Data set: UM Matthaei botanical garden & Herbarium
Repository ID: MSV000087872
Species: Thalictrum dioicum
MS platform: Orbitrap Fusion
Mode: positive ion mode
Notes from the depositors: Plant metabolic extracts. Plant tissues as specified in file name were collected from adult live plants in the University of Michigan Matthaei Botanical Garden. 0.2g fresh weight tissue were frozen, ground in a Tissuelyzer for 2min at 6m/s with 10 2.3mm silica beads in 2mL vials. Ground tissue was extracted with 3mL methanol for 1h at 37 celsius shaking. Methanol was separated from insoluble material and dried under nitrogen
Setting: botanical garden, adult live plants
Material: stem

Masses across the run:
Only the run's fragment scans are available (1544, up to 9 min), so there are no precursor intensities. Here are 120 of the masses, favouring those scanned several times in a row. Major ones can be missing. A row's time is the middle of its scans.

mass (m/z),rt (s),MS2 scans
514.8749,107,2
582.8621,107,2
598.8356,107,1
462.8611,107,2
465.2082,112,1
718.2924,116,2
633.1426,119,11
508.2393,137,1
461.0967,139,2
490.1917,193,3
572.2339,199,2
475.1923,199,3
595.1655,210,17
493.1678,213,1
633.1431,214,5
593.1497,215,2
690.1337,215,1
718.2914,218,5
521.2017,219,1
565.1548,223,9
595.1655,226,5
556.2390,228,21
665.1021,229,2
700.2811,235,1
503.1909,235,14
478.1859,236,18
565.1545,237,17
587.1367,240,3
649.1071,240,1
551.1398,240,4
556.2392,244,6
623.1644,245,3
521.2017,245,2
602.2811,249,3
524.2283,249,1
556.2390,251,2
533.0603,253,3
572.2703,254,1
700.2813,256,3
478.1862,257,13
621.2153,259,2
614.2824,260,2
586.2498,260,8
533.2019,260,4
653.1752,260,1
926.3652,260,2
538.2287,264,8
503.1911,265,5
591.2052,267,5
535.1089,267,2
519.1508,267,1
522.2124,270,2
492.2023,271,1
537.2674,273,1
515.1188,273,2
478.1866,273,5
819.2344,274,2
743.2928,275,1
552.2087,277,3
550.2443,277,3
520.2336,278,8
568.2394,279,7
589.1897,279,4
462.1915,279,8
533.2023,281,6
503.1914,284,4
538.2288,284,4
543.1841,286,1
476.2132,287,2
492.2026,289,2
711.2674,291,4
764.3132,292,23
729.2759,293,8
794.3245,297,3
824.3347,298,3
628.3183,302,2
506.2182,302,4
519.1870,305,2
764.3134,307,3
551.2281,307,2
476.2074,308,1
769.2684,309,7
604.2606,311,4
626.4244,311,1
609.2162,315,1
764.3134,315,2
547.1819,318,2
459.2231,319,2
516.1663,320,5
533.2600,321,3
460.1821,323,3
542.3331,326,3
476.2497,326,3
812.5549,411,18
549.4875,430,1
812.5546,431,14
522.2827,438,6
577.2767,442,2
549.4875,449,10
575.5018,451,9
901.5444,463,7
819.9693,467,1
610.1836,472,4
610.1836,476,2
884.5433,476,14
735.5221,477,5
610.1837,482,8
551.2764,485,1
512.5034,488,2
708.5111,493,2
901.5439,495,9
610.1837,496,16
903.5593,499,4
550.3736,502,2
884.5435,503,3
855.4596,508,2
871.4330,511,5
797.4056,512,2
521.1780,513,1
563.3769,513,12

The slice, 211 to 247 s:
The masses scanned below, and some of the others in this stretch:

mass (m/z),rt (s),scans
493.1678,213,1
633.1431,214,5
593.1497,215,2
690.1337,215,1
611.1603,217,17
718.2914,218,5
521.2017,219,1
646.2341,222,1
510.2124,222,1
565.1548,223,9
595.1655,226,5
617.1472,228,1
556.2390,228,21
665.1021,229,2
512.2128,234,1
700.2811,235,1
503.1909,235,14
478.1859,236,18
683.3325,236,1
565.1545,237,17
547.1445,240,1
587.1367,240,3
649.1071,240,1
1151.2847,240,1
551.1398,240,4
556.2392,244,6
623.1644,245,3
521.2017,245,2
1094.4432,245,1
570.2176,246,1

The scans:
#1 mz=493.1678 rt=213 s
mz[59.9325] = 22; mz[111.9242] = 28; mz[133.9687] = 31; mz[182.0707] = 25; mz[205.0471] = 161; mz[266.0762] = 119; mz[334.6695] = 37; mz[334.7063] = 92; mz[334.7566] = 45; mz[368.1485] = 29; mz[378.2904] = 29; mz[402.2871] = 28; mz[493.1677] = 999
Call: Ion formula probably C22H30NaO11+. This scan alone may not settle the call.

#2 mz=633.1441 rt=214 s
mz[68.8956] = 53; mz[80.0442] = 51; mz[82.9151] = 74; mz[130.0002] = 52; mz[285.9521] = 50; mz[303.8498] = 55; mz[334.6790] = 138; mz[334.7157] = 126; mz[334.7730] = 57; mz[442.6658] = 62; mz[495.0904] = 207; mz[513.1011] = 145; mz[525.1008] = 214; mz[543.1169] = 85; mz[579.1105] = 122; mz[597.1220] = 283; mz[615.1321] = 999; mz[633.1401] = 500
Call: Tentatively kaempferol 3,7-di-O-glucoside, O=c1c(OC2OC(CO)C(O)C(O)C2O)c(-c2ccc(O)cc2)oc2cc(OC3OC(CO)C(O)C(O)C3O)cc(O)c12 or a related isomer (C27H30O16, [M+Na]+). This scan alone may not settle the call.
Chance of each structure for C27H30O16 [M+Na]+: kaempferol 3,7-di-O-glucoside, O=c1c(OC2OC(CO)C(O)C(O)C2O)c(-c2ccc(O)cc2)oc2cc(OC3OC(CO)C(O)C(O)C3O)cc(O)c12 (17%); Cyanidin-3,5-di-O-glucoside, [O-]c1cc(-c2[o+]c3cc(O)cc(OC4OC(CO)C(O)C(O)C4O)c3cc2OC2OC(CO)C(O)C(O)C2O)ccc1O (8%); none of these (75%)
Annotated peaks: m/z 495.0904 C23H20NaO11+; m/z 513.1011 C23H22NaO12+; m/z 525.1008 C24H22NaO12+; m/z 615.1321 C27H28NaO15+ (H2O lost); m/z 633.1401 C27H30NaO16+ precursor

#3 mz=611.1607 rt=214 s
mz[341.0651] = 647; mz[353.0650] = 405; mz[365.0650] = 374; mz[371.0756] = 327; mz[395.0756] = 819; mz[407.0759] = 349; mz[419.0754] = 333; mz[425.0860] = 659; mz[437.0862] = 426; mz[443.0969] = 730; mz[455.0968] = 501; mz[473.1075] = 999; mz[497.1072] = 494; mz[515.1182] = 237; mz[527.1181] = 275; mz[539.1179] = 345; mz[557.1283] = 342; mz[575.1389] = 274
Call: Ion formula C27H31O16+; adduct and structure open.
Annotated peaks: m/z 341.0651 C18H13O7+; m/z 353.0650 C19H13O7+; m/z 371.0756 C19H15O8+; m/z 443.0969 C22H19O10+; m/z 473.1075 C23H21O11+; m/z 497.1072 C25H21O11+; m/z 515.1182 C25H23O12+; m/z 527.1181 C26H23O12+; m/z 539.1179 C27H23O12+; m/z 557.1283 C27H25O13+ (3 H2O lost); m/z 575.1389 C27H27O14+ (2 H2O lost)

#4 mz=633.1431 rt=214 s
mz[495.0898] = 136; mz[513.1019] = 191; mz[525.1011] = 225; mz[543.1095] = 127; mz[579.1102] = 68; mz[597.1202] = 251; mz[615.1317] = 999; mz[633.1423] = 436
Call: [M+Na]+ of C27H30O16: Luteolin 6-C-glucoside 8-C-arabinoside, O=c1cc(-c2ccc(O)c(O)c2)oc2c(C3OC(CO)C(O)C(O)C3O)c(O)c(C3OC(CO)C(O)C(O)C3O)c(O)c12, or an isomer much like it. Class: Flavonoids.
Chance of each structure for C27H30O16 [M+Na]+: Luteolin 6-C-glucoside 8-C-arabinoside, O=c1cc(-c2ccc(O)c(O)c2)oc2c(C3OC(CO)C(O)C(O)C3O)c(O)c(C3OC(CO)C(O)C(O)C3O)c(O)c12 (29%); none of these (71%)
Annotated peaks: m/z 495.0898 C23H20NaO11+; m/z 525.1011 C24H22NaO12+; m/z 615.1317 C27H28NaO15+ (H2O lost); m/z 633.1423 C27H30NaO16+ precursor

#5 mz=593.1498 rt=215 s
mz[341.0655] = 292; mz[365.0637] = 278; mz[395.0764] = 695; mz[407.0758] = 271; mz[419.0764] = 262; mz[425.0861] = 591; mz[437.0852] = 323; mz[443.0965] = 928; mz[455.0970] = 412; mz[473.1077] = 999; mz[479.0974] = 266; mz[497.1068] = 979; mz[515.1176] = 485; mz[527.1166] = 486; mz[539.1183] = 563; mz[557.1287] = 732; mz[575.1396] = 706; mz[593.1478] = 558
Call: C27H29O15+; most likely C27H28O15 as [M+H]+. No structure assigned.
Annotated peaks: m/z 341.0655 C18H13O7+; m/z 395.0764 C21H15O8+; m/z 425.0861 C22H17O9+; m/z 443.0965 C22H19O10+; m/z 455.0970 C23H19O10+; m/z 473.1077 C23H21O11+; m/z 479.0974 C25H19O10+; m/z 497.1068 C25H21O11+; m/z 515.1176 C25H23O12+ (C2H6O3 lost); m/z 539.1183 C27H23O12+ (3 H2O lost); m/z 557.1287 C27H25O13+ (2 H2O lost); m/z 575.1396 C27H27O14+ (H2O lost); m/z 593.1478 C27H29O15+ precursor

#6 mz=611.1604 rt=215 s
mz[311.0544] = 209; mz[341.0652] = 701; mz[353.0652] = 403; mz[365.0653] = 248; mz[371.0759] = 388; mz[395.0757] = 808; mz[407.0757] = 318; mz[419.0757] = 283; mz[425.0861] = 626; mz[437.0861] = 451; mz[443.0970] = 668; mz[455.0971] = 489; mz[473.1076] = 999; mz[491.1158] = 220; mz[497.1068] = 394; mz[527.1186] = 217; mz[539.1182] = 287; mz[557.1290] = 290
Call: Ion formula C27H31O16+; adduct and structure open.
Annotated peaks: m/z 311.0544 C17H11O6+; m/z 341.0652 C18H13O7+; m/z 353.0652 C19H13O7+; m/z 371.0759 C19H15O8+; m/z 443.0970 C22H19O10+; m/z 473.1076 C23H21O11+; m/z 497.1068 C25H21O11+; m/z 527.1186 C26H23O12+; m/z 539.1182 C27H23O12+; m/z 557.1290 C27H25O13+ (3 H2O lost)

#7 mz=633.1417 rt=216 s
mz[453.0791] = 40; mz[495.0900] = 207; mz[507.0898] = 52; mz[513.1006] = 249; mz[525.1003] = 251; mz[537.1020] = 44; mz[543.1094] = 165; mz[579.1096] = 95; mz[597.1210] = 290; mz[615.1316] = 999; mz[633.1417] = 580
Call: [M+Na]+ of C27H30O16: Luteolin 6-C-glucoside 8-C-arabinoside, O=c1cc(-c2ccc(O)c(O)c2)oc2c(C3OC(CO)C(O)C(O)C3O)c(O)c(C3OC(CO)C(O)C(O)C3O)c(O)c12, or an isomer much like it.
Chance of each structure for C27H30O16 [M+Na]+: Luteolin 6-C-glucoside 8-C-arabinoside, O=c1cc(-c2ccc(O)c(O)c2)oc2c(C3OC(CO)C(O)C(O)C3O)c(O)c(C3OC(CO)C(O)C(O)C3O)c(O)c12 (29%); none of these (71%)
Annotated peaks: m/z 453.0791 C21H18NaO10+; m/z 495.0900 C23H20NaO11+; m/z 513.1006 C23H22NaO12+; m/z 525.1003 C24H22NaO12+; m/z 615.1316 C27H28NaO15+ (H2O lost); m/z 633.1417 C27H30NaO16+ precursor

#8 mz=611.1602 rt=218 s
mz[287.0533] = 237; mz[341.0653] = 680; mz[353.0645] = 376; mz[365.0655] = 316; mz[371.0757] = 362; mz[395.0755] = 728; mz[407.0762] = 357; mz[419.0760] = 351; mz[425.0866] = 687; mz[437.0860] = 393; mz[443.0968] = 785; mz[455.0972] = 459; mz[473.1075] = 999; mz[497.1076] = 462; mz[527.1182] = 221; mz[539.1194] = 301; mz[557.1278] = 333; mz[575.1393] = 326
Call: Ion formula C27H31O16+; adduct and structure open.
Annotated peaks: m/z 341.0653 C18H13O7+; m/z 371.0757 C19H15O8+; m/z 443.0968 C22H19O10+; m/z 473.1075 C23H21O11+; m/z 497.1076 C25H21O11+; m/z 527.1182 C26H23O12+; m/z 539.1194 C27H23O12+; m/z 557.1278 C27H25O13+ (3 H2O lost); m/z 575.1393 C27H27O14+ (2 H2O lost)

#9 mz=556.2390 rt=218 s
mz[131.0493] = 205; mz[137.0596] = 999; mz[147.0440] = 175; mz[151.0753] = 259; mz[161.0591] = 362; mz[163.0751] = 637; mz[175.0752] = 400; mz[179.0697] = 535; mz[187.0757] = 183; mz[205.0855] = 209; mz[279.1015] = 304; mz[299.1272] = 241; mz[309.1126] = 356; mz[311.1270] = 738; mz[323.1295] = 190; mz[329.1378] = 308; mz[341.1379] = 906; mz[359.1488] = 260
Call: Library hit: COc1ccc(C(OC2OC(CO)C(O)C(O)C2O)C(CO)Oc2ccc(C=CCO)cc2OC)cc1O; C26H34O12; [M+NH4]+. A positional isomer or stereoisomer could give the same spectrum.
Annotated peaks: m/z 131.0493 C9H7O+; m/z 137.0596 C8H9O2+; m/z 147.0440 C9H7O2+; m/z 151.0753 C9H11O2+; m/z 161.0591 C10H9O2+; m/z 163.0751 C10H11O2+; m/z 175.0752 C11H11O2+; m/z 179.0697 C10H11O3+; m/z 187.0757 C12H11O2+; m/z 205.0855 C12H13O3+; m/z 279.1015 C18H15O3+; m/z 329.1378 C19H21O5+; m/z 359.1488 C20H23O6+

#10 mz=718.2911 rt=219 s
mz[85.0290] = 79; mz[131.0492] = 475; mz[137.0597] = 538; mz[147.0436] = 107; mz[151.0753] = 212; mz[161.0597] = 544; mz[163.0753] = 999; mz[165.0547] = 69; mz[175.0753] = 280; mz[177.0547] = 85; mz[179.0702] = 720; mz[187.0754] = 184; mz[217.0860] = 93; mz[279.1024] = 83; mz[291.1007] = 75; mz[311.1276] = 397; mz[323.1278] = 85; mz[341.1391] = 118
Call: C32H48NO17+; most likely C32H44O17 as [M+NH4]+. No structure assigned.
Chance of each structure for C32H44O17 [M+NH4]+: COc1cc(C=CCOC2OC(CO)C(O)C(O)C2O)ccc1OC(CO)C(O)c1ccc(OC2OC(CO)C(O)C(O)C2O)c(OC)c1 (14%); COc1cc(C=CCO)ccc1OC(CO)C(OC1OC(CO)C(O)C(O)C1O)c1ccc(OC2OC(CO)C(O)C(O)C2O)c(OC)c1 (in silico) (3%); none of these (83%)
Annotated peaks: m/z 85.0290 C4H5O2+; m/z 131.0492 C9H7O+; m/z 137.0597 C8H9O2+; m/z 147.0436 C9H7O2+; m/z 151.0753 C9H11O2+; m/z 161.0597 C10H9O2+; m/z 163.0753 C10H11O2+; m/z 165.0547 C9H9O3+; m/z 175.0753 C11H11O2+; m/z 177.0547 C10H9O3+; m/z 179.0702 C10H11O3+; m/z 187.0754 C12H11O2+; m/z 217.0860 C13H13O3+; m/z 279.1024 C18H15O3+; m/z 311.1276 C19H19O4+; m/z 323.1278 C20H19O4+; m/z 341.1391 C20H21O5+

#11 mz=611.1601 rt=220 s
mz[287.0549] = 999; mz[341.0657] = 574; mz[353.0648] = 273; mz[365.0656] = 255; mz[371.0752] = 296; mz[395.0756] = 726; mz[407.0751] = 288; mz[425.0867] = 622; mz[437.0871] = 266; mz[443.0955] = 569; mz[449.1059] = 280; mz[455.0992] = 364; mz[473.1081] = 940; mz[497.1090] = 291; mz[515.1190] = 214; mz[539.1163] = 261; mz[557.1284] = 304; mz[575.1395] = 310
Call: Ion formula C27H31O16+; adduct and structure open.
Annotated peaks: m/z 287.0549 C15H11O6+; m/z 341.0657 C18H13O7+; m/z 353.0648 C19H13O7+; m/z 371.0752 C19H15O8+; m/z 473.1081 C23H21O11+; m/z 497.1090 C25H21O11+; m/z 515.1190 C25H23O12+; m/z 557.1284 C27H25O13+ (3 H2O lost); m/z 575.1395 C27H27O14+ (2 H2O lost)

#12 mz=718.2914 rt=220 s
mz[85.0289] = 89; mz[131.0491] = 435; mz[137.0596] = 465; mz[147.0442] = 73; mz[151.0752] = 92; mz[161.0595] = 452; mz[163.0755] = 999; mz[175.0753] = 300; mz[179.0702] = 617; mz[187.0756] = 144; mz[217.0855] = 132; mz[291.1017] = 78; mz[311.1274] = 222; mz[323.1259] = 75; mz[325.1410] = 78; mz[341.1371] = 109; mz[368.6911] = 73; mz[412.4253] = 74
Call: C32H48NO17+; most likely C32H44O17 as [M+NH4]+. No structure assigned.
Chance of each structure for C32H44O17 [M+NH4]+: COc1cc(C=CCOC2OC(CO)C(O)C(O)C2O)ccc1OC(CO)C(O)c1ccc(OC2OC(CO)C(O)C(O)C2O)c(OC)c1 (14%); COc1cc(C=CCO)ccc1OC(CO)C(OC1OC(CO)C(O)C(O)C1O)c1ccc(OC2OC(CO)C(O)C(O)C2O)c(OC)c1 (in silico) (3%); none of these (83%)
Annotated peaks: m/z 85.0289 C4H5O2+; m/z 131.0491 C9H7O+; m/z 137.0596 C8H9O2+; m/z 147.0442 C9H7O2+; m/z 151.0752 C9H11O2+; m/z 161.0595 C10H9O2+; m/z 163.0755 C10H11O2+; m/z 175.0753 C11H11O2+; m/z 179.0702 C10H11O3+; m/z 187.0756 C12H11O2+; m/z 217.0855 C13H13O3+; m/z 291.1017 C19H15O3+; m/z 311.1274 C19H19O4+

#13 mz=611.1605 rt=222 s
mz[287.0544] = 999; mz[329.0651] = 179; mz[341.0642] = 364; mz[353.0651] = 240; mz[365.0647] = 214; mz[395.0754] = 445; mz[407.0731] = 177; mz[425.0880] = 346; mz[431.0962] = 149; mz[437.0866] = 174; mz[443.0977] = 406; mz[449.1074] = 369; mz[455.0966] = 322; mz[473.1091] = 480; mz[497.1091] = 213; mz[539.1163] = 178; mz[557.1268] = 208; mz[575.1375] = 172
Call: Ion formula C27H31O16+; adduct and structure open.
Annotated peaks: m/z 287.0544 C15H11O6+; m/z 329.0651 C17H13O7+; m/z 353.0651 C19H13O7+; m/z 443.0977 C22H19O10+; m/z 449.1074 C21H21O11+; m/z 473.1091 C23H21O11+; m/z 497.1091 C25H21O11+

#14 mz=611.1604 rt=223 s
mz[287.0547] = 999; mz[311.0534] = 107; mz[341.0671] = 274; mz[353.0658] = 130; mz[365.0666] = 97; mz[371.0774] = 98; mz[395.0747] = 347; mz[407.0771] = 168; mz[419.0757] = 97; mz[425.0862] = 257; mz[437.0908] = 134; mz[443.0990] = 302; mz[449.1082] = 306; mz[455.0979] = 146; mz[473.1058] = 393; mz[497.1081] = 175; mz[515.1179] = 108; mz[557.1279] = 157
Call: Ion formula C27H31O16+; adduct and structure open.
Annotated peaks: m/z 287.0547 C15H11O6+; m/z 341.0671 C18H13O7+; m/z 353.0658 C19H13O7+; m/z 371.0774 C19H15O8+; m/z 443.0990 C22H19O10+; m/z 449.1082 C21H21O11+; m/z 497.1081 C25H21O11+; m/z 515.1179 C25H23O12+; m/z 557.1279 C27H25O13+ (3 H2O lost)

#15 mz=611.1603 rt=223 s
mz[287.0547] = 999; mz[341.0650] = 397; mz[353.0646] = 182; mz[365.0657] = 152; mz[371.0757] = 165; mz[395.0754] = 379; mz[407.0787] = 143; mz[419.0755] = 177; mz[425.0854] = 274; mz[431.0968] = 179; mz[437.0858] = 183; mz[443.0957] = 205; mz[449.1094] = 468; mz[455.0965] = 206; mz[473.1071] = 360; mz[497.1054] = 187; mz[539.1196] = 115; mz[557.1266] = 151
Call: Ion formula C27H31O16+; adduct and structure open.
Annotated peaks: m/z 287.0547 C15H11O6+; m/z 341.0650 C18H13O7+; m/z 371.0757 C19H15O8+; m/z 431.0968 C21H19O10+; m/z 449.1094 C21H21O11+; m/z 473.1071 C23H21O11+; m/z 539.1196 C27H23O12+

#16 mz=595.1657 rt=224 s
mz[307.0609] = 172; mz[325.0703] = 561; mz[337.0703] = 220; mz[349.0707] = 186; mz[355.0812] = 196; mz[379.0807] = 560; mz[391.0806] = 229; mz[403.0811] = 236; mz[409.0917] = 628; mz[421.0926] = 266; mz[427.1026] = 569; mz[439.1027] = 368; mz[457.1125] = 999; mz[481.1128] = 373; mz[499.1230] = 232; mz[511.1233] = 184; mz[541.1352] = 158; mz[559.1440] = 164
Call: Vicenin 2, C27H30O15, [M+H]+, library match (level 2). SMILES O=c1cc(-c2ccc(O)cc2)oc2c(C3OC(CO)C(O)C(O)C3O)c(O)c(C3OC(CO)C(O)C(O)C3O)c(O)c12.
Annotated peaks: m/z 307.0609 C18H11O5+; m/z 325.0703 C18H13O6+; m/z 337.0703 C19H13O6+; m/z 355.0812 C19H15O7+; m/z 427.1026 C22H19O9+; m/z 457.1125 C23H21O10+; m/z 481.1128 C25H21O10+; m/z 499.1230 C25H23O11+; m/z 511.1233 C26H23O11+; m/z 541.1352 C27H25O12+ (3 H2O lost); m/z 559.1440 C27H27O13+ (2 H2O lost)

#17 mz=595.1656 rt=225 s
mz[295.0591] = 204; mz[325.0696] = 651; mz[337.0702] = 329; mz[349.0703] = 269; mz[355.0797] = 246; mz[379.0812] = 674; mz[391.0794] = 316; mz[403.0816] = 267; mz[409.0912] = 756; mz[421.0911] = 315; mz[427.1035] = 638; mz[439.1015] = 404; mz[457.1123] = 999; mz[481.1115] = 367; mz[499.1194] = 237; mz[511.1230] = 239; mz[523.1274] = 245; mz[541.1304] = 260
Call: [M+H]+, C27H30O15, O=c1cc(-c2ccc(O)cc2)oc2c(C3OC(CO)C(O)C(O)C3O)c(O)c(C3OC(CO)C(O)C(O)C3O)c(O)c12, Vicenin 2 [level 2] The spectrum does not separate it from 5,7-dihydroxy-3-(4-hydroxyphenyl)-6,8-bis[3,4,5-trihydroxy-6-(hydroxymethyl)oxan-2-yl]chromen-4-one (O=c1c(-c2ccc(O)cc2)coc2c(C3OC(CO)C(O)C(O)C3O)c(O)c(C3OC(CO)C(O)C(O)C3O)c(O)c12).
Annotated peaks: m/z 337.0702 C19H13O6+; m/z 427.1035 C22H19O9+; m/z 457.1123 C23H21O10+; m/z 511.1230 C26H23O11+

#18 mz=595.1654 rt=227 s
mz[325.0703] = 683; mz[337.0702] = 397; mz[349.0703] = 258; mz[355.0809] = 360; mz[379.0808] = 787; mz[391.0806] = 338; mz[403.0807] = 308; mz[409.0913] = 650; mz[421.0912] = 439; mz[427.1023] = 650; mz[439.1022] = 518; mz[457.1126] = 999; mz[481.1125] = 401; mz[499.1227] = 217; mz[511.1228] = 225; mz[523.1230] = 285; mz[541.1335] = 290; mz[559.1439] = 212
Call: [M+H]+, C27H30O15, O=c1cc(-c2ccc(O)cc2)oc2c(C3OC(CO)C(O)C(O)C3O)c(O)c(C3OC(CO)C(O)C(O)C3O)c(O)c12, Vicenin 2 [level 2].
Annotated peaks: m/z 325.0703 C18H13O6+; m/z 337.0702 C19H13O6+; m/z 355.0809 C19H15O7+; m/z 427.1023 C22H19O9+; m/z 457.1126 C23H21O10+; m/z 481.1125 C25H21O10+; m/z 499.1227 C25H23O11+; m/z 511.1228 C26H23O11+; m/z 523.1230 C27H23O11+; m/z 541.1335 C27H25O12+ (3 H2O lost); m/z 559.1439 C27H27O13+ (2 H2O lost)

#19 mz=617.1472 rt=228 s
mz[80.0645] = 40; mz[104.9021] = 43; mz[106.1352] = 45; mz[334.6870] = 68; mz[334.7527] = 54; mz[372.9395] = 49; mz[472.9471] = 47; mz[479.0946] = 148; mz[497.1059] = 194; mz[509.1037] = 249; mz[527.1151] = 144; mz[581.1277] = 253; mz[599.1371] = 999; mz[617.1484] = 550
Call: Comes out with scan 16, and the two masses fit one molecule, C27H30O15, as [M+H]+ there and [M+Na]+ here. Likely Vicenin 2, O=c1cc(-c2ccc(O)cc2)oc2c(C3OC(CO)C(O)C(O)C3O)c(O)c(C3OC(CO)C(O)C(O)C3O)c(O)c12 (C27H30O15, [M+Na]+).
Chance of each structure for C27H30O15 [M+Na]+: Vicenin 2, O=c1cc(-c2ccc(O)cc2)oc2c(C3OC(CO)C(O)C(O)C3O)c(O)c(C3OC(CO)C(O)C(O)C3O)c(O)c12 (80%); O=c1c(-c2ccc(O)cc2)coc2c(C3OC(CO)C(O)C(O)C3O)c(O)c(C3OC(CO)C(O)C(O)C3O)c(O)c12 (4%); none of these (16%)
Annotated peaks: m/z 479.0946 C23H20NaO10+; m/z 497.1059 C23H22NaO11+; m/z 527.1151 C24H24NaO12+ (C3H6O3 lost); m/z 599.1371 C27H28NaO14+ (H2O lost); m/z 617.1484 C27H30NaO15+ precursor

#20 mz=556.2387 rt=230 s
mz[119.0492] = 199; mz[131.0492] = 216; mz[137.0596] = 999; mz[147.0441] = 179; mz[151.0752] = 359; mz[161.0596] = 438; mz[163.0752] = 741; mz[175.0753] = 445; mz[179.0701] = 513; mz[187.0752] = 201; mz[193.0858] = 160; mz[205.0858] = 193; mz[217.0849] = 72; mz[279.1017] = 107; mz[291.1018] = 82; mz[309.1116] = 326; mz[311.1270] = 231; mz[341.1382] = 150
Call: Tentatively COc1cc(C(OC2OC(CO)C(O)C(O)C2O)C(CO)Oc2ccc(C=CCO)cc2OC)ccc1O or a related isomer (C26H34O12, [M+NH4]+).
Annotated peaks: m/z 119.0492 C8H7O+; m/z 131.0492 C9H7O+; m/z 137.0596 C8H9O2+; m/z 147.0441 C9H7O2+; m/z 151.0752 C9H11O2+; m/z 161.0596 C10H9O2+; m/z 163.0752 C10H11O2+; m/z 175.0753 C11H11O2+; m/z 179.0701 C10H11O3+; m/z 187.0752 C12H11O2+; m/z 193.0858 C11H13O3+; m/z 205.0858 C12H13O3+; m/z 279.1017 C18H15O3+; m/z 291.1018 C19H15O3+

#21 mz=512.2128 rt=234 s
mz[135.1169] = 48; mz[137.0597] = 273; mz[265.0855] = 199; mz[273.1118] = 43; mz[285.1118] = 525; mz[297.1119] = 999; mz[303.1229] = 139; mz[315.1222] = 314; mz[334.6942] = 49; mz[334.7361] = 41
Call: Ion formula probably C24H34NO11+.
Annotated peaks: m/z 135.1169 C10H15+; m/z 137.0597 C8H9O2+; m/z 265.0855 C17H13O3+; m/z 273.1118 C16H17O4+; m/z 285.1118 C17H17O4+; m/z 303.1229 C17H19O5+; m/z 315.1222 C18H19O5+

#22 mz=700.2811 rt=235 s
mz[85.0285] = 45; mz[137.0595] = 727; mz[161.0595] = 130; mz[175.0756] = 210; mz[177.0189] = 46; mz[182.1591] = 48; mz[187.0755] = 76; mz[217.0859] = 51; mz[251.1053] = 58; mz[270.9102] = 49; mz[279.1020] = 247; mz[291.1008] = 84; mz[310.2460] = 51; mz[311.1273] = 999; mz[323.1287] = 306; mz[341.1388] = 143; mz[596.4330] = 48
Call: Tentatively COc1cc(C2Oc3c(OC)cc(C=CCOC4OC(CO)C(O)C(O)C4O)cc3C2CO)ccc1OC1OC(CO)C(O)C(O)C1O or a related isomer (C32H42O16, [M+NH4]+).
Annotated peaks: m/z 85.0285 C4H5O2+; m/z 137.0595 C8H9O2+; m/z 161.0595 C10H9O2+; m/z 175.0756 C11H11O2+; m/z 177.0189 C9H5O4+; m/z 187.0755 C12H11O2+; m/z 217.0859 C13H13O3+; m/z 279.1020 C18H15O3+; m/z 311.1273 C19H19O4+; m/z 323.1287 C20H19O4+; m/z 341.1388 C20H21O5+

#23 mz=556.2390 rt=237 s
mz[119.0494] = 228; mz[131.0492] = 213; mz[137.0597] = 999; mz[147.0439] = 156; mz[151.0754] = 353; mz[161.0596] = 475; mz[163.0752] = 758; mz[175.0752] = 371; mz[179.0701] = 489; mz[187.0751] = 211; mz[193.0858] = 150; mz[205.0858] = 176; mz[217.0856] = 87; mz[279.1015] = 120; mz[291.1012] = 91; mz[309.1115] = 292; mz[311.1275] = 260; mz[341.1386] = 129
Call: Tentatively COc1cc(C(OC2OC(CO)C(O)C(O)C2O)C(CO)Oc2ccc(C=CCO)cc2OC)ccc1O or a related isomer (C26H34O12, [M+NH4]+).
Annotated peaks: m/z 119.0494 C8H7O+; m/z 131.0492 C9H7O+; m/z 137.0597 C8H9O2+; m/z 147.0439 C9H7O2+; m/z 151.0754 C9H11O2+; m/z 161.0596 C10H9O2+; m/z 163.0752 C10H11O2+; m/z 175.0752 C11H11O2+; m/z 179.0701 C10H11O3+; m/z 187.0751 C12H11O2+; m/z 193.0858 C11H13O3+; m/z 205.0858 C12H13O3+; m/z 217.0856 C13H13O3+; m/z 279.1015 C18H15O3+; m/z 291.1012 C19H15O3+

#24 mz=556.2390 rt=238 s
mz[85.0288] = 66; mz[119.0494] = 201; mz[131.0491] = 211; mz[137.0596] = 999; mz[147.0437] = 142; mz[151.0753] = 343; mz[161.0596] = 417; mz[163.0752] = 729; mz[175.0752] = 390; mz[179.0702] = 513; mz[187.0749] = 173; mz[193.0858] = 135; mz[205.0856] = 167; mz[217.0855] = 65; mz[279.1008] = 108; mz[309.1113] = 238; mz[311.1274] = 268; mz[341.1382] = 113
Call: Tentatively COc1cc(C(OC2OC(CO)C(O)C(O)C2O)C(CO)Oc2ccc(C=CCO)cc2OC)ccc1O or a related isomer (C26H34O12, [M+NH4]+).
Annotated peaks: m/z 85.0288 C4H5O2+; m/z 119.0494 C8H7O+; m/z 131.0491 C9H7O+; m/z 137.0596 C8H9O2+; m/z 147.0437 C9H7O2+; m/z 151.0753 C9H11O2+; m/z 161.0596 C10H9O2+; m/z 163.0752 C10H11O2+; m/z 175.0752 C11H11O2+; m/z 179.0702 C10H11O3+; m/z 187.0749 C12H11O2+; m/z 193.0858 C11H13O3+; m/z 205.0856 C12H13O3+; m/z 217.0855 C13H13O3+

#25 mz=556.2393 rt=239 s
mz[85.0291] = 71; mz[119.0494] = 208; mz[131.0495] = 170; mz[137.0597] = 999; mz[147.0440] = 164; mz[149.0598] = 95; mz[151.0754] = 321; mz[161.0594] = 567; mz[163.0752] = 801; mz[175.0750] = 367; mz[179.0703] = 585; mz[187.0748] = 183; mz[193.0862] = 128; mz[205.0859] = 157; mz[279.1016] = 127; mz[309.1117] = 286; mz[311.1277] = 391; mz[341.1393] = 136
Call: Tentatively COc1cc(C(OC2OC(CO)C(O)C(O)C2O)C(CO)Oc2ccc(C=CCO)cc2OC)ccc1O or a related isomer (C26H34O12, [M+NH4]+).
Annotated peaks: m/z 85.0291 C4H5O2+; m/z 119.0494 C8H7O+; m/z 131.0495 C9H7O+; m/z 137.0597 C8H9O2+; m/z 147.0440 C9H7O2+; m/z 149.0598 C9H9O2+; m/z 151.0754 C9H11O2+; m/z 161.0594 C10H9O2+; m/z 163.0752 C10H11O2+; m/z 175.0750 C11H11O2+; m/z 179.0703 C10H11O3+; m/z 187.0748 C12H11O2+; m/z 193.0862 C11H13O3+; m/z 205.0859 C12H13O3+; m/z 279.1016 C18H15O3+

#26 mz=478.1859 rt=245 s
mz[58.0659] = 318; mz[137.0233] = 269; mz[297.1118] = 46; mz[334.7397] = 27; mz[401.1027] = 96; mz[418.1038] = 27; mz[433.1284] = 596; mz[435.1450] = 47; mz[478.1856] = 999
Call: Ion formula probably C27H28NO7+. This ion alone may not settle the call.
Annotated peaks: m/z 58.0659 C3H8N+; m/z 137.0233 C7H5O3+; m/z 297.1118 C18H17O4+; m/z 401.1027 C24H17O6+; m/z 433.1284 C25H21O7+ (C2H7N lost); m/z 435.1450 C25H23O7+ (C2H5N lost); m/z 478.1856 C27H28NO7+ precursor

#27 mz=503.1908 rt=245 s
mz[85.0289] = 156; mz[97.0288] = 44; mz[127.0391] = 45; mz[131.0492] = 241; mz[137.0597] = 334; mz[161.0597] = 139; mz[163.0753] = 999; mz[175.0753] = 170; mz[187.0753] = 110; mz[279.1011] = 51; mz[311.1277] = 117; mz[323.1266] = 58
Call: Ion formula C26H31O10+; adduct and structure open.
Annotated peaks: m/z 85.0289 C4H5O2+; m/z 97.0288 C5H5O2+; m/z 127.0391 C6H7O3+; m/z 131.0492 C9H7O+; m/z 137.0597 C8H9O2+; m/z 161.0597 C10H9O2+; m/z 163.0753 C10H11O2+; m/z 175.0753 C11H11O2+; m/z 187.0753 C12H11O2+; m/z 279.1011 C18H15O3+; m/z 311.1277 C19H19O4+

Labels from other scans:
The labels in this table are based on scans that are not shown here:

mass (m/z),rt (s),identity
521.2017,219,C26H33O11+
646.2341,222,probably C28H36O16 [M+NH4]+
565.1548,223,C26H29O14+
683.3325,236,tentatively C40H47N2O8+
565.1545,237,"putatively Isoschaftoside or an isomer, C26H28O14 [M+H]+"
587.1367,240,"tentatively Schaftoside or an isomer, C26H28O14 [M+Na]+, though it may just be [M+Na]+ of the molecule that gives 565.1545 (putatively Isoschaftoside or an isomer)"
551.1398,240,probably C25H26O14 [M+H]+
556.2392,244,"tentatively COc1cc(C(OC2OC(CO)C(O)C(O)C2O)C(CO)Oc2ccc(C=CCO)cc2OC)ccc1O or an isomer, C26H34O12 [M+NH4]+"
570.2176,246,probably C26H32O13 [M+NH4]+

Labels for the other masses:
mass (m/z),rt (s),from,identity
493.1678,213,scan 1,tentatively C22H30NaO11+
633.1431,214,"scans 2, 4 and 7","Luteolin 6-C-glucoside 8-C-arabinoside or an isomer, C27H30O16 [M+Na]+"
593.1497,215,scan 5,probably C27H28O15 [M+H]+
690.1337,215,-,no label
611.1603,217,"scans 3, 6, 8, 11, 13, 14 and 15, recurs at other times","C27H31O16+ (perhaps background, or a peak's tail)"
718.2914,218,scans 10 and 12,probably C32H44O17 [M+NH4]+
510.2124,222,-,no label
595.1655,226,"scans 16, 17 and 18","putatively Vicenin 2, C27H30O15 [M+H]+"
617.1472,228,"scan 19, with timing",probably [M+Na]+ of the molecule that gives 595.1655 (putatively Vicenin 2)
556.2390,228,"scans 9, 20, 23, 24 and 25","putatively COc1ccc(C(OC2OC(CO)C(O)C(O)C2O)C(CO)Oc2ccc(C=CCO)cc2OC)cc1O or an isomer, C26H34O12 [M+NH4]+"
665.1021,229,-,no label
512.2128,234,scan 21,tentatively C24H34NO11+
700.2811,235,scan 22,"tentatively COc1cc(C2Oc3c(OC)cc(C=CCOC4OC(CO)C(O)C(O)C4O)cc3C2CO)ccc1OC1OC(CO)C(O)C(O)C1O or an isomer, C32H42O16 [M+NH4]+"
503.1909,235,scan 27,C26H31O10+
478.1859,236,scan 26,tentatively C27H28NO7+
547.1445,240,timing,probably [M+H-H2O]+ of the molecule that gives 565.1545 (putatively Isoschaftoside or an isomer)
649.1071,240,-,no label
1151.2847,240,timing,probably [2M+Na]+ of the molecule that gives 565.1545 (putatively Isoschaftoside or an isomer)
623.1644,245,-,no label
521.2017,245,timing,probably [M+H-H2O]+ of the molecule that gives 556.2392 (C26H34O12)
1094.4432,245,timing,probably [2M+NH4]+ of the molecule that gives 556.2392 (C26H34O12)

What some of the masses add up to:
- At 226 s, 2 masses probably come from one molecule, putatively Vicenin 2 (C27H30O15): 595.1655 [M+H]+ and 617.1472 [M+Na]+.
- At 237 s, 3 masses probably come from one molecule, putatively Isoschaftoside or an isomer (C26H28O14): 565.1545 [M+H]+, 547.1445 [M+H-H2O]+ and 1151.2847 [2M+Na]+.
- At 244 s, 3 masses probably come from one molecule, tentatively COc1cc(C(OC2OC(CO)C(O)C(O)C2O)C(CO)Oc2ccc(C=CCO)cc2OC)ccc1O or an isomer (C26H34O12): 556.2392 [M+NH4]+, 521.2017 [M+H-H2O]+ and 1094.4432 [2M+NH4]+.